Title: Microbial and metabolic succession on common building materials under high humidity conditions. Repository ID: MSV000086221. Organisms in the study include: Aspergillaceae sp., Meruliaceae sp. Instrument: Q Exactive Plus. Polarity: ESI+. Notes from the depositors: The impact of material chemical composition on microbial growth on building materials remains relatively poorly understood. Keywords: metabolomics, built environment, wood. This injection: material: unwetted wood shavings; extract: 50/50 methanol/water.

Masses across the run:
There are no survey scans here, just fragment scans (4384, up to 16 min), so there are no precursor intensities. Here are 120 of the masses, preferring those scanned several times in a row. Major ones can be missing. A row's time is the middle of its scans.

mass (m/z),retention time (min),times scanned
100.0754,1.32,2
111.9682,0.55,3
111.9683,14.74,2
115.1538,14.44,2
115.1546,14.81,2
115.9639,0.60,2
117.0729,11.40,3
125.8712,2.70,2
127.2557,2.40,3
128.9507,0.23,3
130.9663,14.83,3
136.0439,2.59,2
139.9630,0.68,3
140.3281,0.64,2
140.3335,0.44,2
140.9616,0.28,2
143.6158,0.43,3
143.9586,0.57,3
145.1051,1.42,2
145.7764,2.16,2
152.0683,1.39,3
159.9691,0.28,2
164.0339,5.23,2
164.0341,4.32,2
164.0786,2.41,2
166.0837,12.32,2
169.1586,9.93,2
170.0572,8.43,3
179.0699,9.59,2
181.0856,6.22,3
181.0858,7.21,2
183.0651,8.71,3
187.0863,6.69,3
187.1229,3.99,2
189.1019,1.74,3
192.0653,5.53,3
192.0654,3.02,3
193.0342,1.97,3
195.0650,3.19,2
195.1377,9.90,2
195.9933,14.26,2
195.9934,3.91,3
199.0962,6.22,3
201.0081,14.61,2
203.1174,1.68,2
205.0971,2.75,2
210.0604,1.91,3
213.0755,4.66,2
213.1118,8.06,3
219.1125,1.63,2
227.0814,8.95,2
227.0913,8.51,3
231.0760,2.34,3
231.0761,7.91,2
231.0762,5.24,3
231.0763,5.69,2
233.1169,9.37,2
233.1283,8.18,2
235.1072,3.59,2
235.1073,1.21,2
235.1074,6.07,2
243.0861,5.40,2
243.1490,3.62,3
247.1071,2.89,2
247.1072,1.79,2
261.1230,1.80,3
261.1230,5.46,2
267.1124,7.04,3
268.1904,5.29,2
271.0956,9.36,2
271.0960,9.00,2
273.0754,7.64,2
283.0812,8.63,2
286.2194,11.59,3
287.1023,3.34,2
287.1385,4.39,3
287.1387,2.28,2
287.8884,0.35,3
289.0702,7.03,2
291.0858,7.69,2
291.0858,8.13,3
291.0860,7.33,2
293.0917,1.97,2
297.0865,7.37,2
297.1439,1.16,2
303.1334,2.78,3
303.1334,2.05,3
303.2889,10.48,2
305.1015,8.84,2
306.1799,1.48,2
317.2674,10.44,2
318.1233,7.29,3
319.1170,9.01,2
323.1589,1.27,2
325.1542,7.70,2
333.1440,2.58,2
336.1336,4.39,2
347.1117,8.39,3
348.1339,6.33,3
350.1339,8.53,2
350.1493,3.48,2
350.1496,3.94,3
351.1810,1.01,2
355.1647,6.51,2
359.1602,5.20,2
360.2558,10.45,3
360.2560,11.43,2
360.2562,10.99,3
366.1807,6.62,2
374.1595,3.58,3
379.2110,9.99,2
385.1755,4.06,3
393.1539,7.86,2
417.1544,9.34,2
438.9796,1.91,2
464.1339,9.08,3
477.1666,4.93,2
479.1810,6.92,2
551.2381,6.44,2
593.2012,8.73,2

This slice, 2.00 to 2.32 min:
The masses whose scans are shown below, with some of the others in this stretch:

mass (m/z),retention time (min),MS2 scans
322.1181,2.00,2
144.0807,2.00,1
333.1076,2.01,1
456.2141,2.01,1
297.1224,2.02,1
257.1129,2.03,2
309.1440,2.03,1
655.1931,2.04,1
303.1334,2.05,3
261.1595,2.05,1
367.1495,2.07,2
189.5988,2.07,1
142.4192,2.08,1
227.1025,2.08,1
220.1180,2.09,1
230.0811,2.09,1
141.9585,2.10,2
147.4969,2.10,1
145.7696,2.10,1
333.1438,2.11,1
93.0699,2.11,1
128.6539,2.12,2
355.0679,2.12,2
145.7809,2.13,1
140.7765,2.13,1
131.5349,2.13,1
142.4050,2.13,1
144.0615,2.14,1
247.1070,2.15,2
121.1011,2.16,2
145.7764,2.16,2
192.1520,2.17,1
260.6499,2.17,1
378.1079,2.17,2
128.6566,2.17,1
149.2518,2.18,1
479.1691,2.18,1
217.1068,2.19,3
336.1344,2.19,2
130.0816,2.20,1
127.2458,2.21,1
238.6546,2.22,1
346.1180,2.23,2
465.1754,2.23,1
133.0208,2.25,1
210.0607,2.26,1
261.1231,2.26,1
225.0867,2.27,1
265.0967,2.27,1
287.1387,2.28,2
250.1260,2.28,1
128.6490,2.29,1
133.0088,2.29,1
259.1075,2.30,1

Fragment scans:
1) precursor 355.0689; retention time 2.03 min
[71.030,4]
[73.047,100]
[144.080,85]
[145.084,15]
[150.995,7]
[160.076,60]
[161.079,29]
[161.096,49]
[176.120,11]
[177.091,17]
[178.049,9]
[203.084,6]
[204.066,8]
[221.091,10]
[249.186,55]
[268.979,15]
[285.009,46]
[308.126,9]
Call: Reads as siloxane background ion.

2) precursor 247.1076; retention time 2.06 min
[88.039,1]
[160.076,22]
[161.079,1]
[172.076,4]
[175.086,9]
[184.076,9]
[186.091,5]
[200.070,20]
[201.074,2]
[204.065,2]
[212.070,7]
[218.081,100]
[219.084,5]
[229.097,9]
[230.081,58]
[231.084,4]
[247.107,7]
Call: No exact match. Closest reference: Piperine, O=C(C=CC=Cc1ccc2c(c1)OCO2)N1CCCCC1 ([M+NH4]+ 303.1703), shifted by -56.0626 (-C4H8). Ion C13H15N2O3+, neutral C13H11NO3. The scaffold is a hypothesis.
Fragment ions: 160.076 = C10H10NO+ loss of C3H5NO2 | 172.076 = C11H10NO+ loss of C2H5NO2 | 184.076 = C12H10NO+ loss of CH5NO2 | 186.091 = C12H12NO+ loss of CH3NO2 | 200.070 = C12H10NO2+ loss of CH5NO | 204.065 = C11H10NO3+ loss of C2H5N | 212.070 = C13H10NO2+ loss of H2O + NH3 | 218.081 = C12H12NO3+ loss of CH3N | 230.081 = C13H12NO3+ loss of NH3 | 247.107 = C13H15N2O3+ precursor

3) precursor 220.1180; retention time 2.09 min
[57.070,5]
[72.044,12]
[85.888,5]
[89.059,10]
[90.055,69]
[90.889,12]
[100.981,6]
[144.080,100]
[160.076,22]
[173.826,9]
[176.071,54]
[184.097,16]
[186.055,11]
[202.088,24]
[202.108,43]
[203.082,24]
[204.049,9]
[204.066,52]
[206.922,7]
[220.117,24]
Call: Best ion formula, uncertain: C9H18NO5+. Some main peaks are unassigned, so the spectrum may be mixed.

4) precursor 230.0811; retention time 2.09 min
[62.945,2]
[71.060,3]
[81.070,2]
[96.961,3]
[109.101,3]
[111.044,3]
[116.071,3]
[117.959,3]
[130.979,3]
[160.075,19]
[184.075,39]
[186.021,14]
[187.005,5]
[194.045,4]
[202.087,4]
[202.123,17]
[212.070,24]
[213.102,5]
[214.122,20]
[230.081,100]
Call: Comes out with scan 2, and the two masses fit one molecule, C13H11NO3, as [M+NH4]+ there and [M+H]+ here. Going by this scan only: Precursor loses H2O to 212.070, CO to 202.087, CH2O2 to 184.075. Fragments with one fitting formula: 116.071 C5H10NO2+, 111.044 C6H7O2+, 81.070 C6H9+, 71.060 C3H7N2+.

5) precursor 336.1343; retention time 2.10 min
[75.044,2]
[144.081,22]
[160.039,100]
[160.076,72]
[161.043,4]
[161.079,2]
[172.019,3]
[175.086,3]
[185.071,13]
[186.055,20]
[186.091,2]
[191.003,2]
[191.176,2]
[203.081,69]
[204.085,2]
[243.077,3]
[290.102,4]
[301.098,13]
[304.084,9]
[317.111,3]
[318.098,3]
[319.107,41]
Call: Precursor loses NH3 to 319.107, H2O + NH3 to 301.098. Ranked ion formulas (unconfirmed): C19H18N3O3+, score 0.90. Top candidate: [M+H]+ of C19H17N3O3. Assuming C19H18N3O3+: assigned product ions: 319.107 C19H15N2O3+, 301.098 C19H13N2O2+, 203.081 C11H11N2O2+, 186.055 C11H8NO2+, 185.071 C11H9N2O+, 160.076 C10H10NO+, 160.039 C9H6NO2+, 144.081 C10H10N+.

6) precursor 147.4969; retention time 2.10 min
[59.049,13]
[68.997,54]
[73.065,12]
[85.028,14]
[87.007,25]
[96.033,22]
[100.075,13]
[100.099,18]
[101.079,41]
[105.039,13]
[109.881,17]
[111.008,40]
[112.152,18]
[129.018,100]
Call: No annotation.

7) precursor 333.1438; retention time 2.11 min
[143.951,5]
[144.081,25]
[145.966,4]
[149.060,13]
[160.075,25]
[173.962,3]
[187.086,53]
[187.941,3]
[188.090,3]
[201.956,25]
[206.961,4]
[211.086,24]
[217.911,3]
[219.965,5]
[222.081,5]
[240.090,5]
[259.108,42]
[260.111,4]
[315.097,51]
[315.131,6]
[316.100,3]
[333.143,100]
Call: Best ion formula, uncertain: C17H21N2O5+.
Fragment ions: 144.081 = C10H10N+ | 149.060 = C9H9O2+ | 160.075 = C10H10NO+ | 187.086 = C11H11N2O+ | 211.086 = C13H11N2O+ | 259.108 = C14H15N2O3+ loss of C3H6O2 | 333.143 = C17H21N2O5+ precursor
Structure candidates for C17H20N2O5 [M+H]+, most likely first: Boc-Trp(For)-OH, CC(C)(C)OC(=O)NC(Cc1cn(C=O)c2ccccc12)C(=O)O (20%) | CCOC(=O)C(CC)c1cc2n(c(=O)c1C#N)CCC21OCCO1 (13%) | CCOC(=O)Cc1cccc2[nH]cc(CC(=NO)C(=O)OCC)c12 (3%) | none of these (64%)

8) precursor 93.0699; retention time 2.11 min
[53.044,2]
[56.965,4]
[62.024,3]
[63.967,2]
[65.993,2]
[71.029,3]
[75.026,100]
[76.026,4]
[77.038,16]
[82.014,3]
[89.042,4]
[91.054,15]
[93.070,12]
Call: Composition C7H9+; not identified further. Some main peaks are unassigned, so the spectrum may be mixed.

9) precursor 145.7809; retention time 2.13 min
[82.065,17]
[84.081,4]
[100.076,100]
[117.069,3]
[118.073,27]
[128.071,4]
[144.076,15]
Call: No confident match or formula.

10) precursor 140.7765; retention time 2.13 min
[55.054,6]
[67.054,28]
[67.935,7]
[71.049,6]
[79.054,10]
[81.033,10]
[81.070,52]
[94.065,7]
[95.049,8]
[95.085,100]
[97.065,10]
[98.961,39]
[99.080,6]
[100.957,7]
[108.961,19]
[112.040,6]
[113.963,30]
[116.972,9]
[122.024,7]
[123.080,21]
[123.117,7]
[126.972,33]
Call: No annotation.

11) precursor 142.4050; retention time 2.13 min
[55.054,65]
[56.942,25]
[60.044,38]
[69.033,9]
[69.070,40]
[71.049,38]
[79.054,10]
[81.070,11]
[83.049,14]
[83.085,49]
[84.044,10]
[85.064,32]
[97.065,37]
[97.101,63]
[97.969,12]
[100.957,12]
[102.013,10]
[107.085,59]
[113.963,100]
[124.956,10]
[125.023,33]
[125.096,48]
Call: No annotation.

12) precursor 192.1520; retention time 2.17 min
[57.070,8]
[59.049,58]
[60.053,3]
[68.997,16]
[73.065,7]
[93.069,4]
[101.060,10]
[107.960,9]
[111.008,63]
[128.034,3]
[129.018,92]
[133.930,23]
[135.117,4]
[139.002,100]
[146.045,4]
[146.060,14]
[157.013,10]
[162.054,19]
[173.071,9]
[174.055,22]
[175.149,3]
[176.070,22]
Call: Fragments with one fitting formula: 57.070 C4H9+.

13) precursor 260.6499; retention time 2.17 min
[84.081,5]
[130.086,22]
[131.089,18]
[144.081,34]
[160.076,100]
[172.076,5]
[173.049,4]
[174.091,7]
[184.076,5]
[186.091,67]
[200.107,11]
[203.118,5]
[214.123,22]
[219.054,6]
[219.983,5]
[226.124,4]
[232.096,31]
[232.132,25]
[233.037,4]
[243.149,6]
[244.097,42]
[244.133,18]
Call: Unassigned.

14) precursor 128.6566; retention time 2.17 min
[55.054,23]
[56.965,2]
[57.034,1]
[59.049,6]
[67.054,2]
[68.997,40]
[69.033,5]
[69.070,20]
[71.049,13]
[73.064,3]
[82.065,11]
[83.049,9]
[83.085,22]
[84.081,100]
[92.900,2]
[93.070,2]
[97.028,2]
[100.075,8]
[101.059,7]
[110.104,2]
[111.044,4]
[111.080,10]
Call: No annotation.

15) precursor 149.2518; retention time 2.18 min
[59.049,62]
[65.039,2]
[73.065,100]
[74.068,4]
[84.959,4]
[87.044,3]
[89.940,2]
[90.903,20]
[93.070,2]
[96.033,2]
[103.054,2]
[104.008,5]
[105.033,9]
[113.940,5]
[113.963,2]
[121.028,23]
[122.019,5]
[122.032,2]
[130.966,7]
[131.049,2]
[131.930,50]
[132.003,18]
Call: Unassigned.

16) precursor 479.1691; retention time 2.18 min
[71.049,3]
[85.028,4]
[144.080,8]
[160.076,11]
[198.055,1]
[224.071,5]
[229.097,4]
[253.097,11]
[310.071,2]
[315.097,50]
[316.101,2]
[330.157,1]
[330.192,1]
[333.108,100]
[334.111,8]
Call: Fragments with one fitting formula: 144.080 C10H10N+. Ranked ion formulas (unconfirmed): C19H31N2O10S+, score 0.11.

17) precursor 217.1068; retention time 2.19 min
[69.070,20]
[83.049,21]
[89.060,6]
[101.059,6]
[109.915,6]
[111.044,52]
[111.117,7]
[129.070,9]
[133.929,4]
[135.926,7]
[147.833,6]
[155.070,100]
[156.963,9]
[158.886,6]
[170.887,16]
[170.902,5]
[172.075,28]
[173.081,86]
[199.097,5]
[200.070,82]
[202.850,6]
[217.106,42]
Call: Tentatively Lactone G (AA-DEG), O=C1CCCCC(=O)OCCOCCO1 or a related isomer (C10H16O5, [M+H]+).
Fragment ions: 69.070 = C5H9+ | 83.049 = C5H7O+ | 89.060 = C4H9O2+ | 101.059 = C5H9O2+ | 111.044 = C6H7O2+ | 111.117 = C8H15+ | 155.070 = C8H11O3+ loss of C2H6O2 | 173.081 = C8H13O4+ loss of C2H4O | 199.097 = C10H15O4+ loss of H2O | 217.106 = C10H17O5+ precursor
Structure candidates, most likely first: Lactone G (AA-DEG), O=C1CCCCC(=O)OCCOCCO1 as [M+H]+ (31%) | bis(2-hydroxyethyl) hexanedioate, O=C(CCCCC(=O)OCCO)OCCO as [M+H-H2O]+ (7%) | 6-[2-(2-hydroxyethoxy)ethoxy]-6-oxohexanoic acid, O=C(O)CCCCC(=O)OCCOCCO as [M+H-H2O]+ (6%) | none of these (56%)

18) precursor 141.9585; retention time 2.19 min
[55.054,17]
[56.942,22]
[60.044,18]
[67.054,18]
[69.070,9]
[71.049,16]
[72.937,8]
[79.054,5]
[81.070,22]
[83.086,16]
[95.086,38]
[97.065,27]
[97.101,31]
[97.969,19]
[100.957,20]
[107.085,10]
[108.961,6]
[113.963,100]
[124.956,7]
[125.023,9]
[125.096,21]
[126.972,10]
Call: Likely iron adduct ion: FeC3H4NO2+.

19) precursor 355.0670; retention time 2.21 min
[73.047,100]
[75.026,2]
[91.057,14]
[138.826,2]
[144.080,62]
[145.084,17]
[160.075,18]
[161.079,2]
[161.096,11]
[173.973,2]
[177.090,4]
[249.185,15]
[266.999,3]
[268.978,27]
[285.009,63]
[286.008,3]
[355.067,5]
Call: Reads as siloxane background ion.

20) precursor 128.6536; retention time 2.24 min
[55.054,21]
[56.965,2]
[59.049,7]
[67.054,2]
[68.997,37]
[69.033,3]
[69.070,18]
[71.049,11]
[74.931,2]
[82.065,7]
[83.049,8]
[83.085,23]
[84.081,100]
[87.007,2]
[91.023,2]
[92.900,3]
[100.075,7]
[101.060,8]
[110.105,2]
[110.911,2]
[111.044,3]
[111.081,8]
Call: Not annotated.

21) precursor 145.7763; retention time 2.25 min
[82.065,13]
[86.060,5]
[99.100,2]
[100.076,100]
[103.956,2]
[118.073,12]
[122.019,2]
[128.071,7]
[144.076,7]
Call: Unknown.

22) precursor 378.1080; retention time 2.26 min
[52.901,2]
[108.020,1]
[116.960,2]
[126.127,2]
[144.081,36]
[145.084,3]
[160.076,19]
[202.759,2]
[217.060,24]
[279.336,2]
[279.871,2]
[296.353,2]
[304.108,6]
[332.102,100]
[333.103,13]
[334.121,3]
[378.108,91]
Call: Ion C20H16N3O5+, likely [M+H]+ of C20H15N3O5; structure open.
Fragment ions: 144.081 = C10H10N+ | 160.076 = C10H10NO+ | 217.060 = C11H9N2O3+ | 304.108 = C18H14N3O2+ loss of C2H2O3 | 332.102 = C19H14N3O3+ loss of CH2O2 | 378.108 = C20H16N3O5+ precursor

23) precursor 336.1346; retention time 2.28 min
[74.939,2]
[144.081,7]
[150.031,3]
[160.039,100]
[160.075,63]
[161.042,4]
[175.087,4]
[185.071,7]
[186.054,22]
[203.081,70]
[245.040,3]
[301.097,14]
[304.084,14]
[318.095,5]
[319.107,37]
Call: Precursor loses NH3 to 319.107, H2O + NH3 to 301.097. Ranked ion formulas (unconfirmed): C19H18N3O3+, score 0.71. Top candidate: [M+H]+ of C19H17N3O3. Assuming C19H18N3O3+: assigned product ions: 319.107 C19H15N2O3+, 301.097 C19H13N2O2+, 203.081 C11H11N2O2+, 186.054 C11H8NO2+, 185.071 C11H9N2O+, 175.087 C10H11N2O+, 160.075 C10H10NO+, 160.039 C9H6NO2+, 144.081 C10H10N+.

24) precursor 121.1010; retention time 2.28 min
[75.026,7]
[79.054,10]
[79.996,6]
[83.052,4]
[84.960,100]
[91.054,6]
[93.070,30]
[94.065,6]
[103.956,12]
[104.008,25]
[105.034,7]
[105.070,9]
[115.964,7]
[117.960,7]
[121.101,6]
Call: Best ion formula, uncertain: C9H13+. Some main peaks are unassigned, so the spectrum may be mixed.

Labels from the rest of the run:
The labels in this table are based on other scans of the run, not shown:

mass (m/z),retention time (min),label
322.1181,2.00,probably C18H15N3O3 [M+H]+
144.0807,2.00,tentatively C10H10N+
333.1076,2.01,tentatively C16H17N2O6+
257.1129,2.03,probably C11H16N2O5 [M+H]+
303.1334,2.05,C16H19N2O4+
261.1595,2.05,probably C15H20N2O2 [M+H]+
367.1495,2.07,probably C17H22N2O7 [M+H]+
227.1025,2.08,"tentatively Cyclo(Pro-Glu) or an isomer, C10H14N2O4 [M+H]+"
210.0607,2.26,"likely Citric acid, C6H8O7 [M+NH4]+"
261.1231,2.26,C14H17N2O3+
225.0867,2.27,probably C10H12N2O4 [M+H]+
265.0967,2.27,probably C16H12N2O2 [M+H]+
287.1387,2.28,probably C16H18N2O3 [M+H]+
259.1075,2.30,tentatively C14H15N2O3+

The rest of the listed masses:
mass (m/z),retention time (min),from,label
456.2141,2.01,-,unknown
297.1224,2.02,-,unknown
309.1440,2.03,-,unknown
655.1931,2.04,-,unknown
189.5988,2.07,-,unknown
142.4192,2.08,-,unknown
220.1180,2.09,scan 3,tentatively C9H18NO5+ (the spectrum may be mixed)
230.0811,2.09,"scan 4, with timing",probably [M+H]+ of the molecule that gives 247.1070 (C13H11NO3)
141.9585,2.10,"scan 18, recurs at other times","probably an iron adduct ion (perhaps background, or a peak's tail)"
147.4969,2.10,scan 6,unknown
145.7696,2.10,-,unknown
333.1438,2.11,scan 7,tentatively C17H21N2O5+
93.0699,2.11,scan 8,probably C7H9+ (the spectrum may be mixed)
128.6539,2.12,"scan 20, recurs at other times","unknown (perhaps background, or a peak's tail)"
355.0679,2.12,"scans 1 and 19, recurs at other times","probably a siloxane background ion (perhaps background, or a peak's tail)"
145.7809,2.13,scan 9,unknown
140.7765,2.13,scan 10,unknown
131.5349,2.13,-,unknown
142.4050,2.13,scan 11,unknown
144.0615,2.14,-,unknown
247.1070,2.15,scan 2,probably C13H11NO3 [M+NH4]+
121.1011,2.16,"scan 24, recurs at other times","tentatively C9H13+ (the spectrum may be mixed) (perhaps background, or a peak's tail)"
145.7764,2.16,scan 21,unknown
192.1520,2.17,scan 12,unknown
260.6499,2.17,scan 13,unknown
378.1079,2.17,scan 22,probably C20H15N3O5 [M+H]+
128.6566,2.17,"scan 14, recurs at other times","unknown (perhaps background, or a peak's tail)"
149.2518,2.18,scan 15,unknown
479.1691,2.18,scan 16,unknown
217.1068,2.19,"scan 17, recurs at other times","tentatively Lactone G (AA-DEG) or an isomer, C10H16O5 [M+H]+, usually a lab contaminant (perhaps background, or a peak's tail)"
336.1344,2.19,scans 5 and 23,unknown
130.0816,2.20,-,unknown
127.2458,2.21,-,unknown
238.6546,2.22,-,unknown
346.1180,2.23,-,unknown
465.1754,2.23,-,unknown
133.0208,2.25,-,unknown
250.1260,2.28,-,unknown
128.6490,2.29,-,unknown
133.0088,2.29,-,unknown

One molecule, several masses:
- At 2.15 min, 2 masses probably come from one molecule, C13H11NO3: 247.1070 [M+NH4]+ and 230.0811 [M+H]+.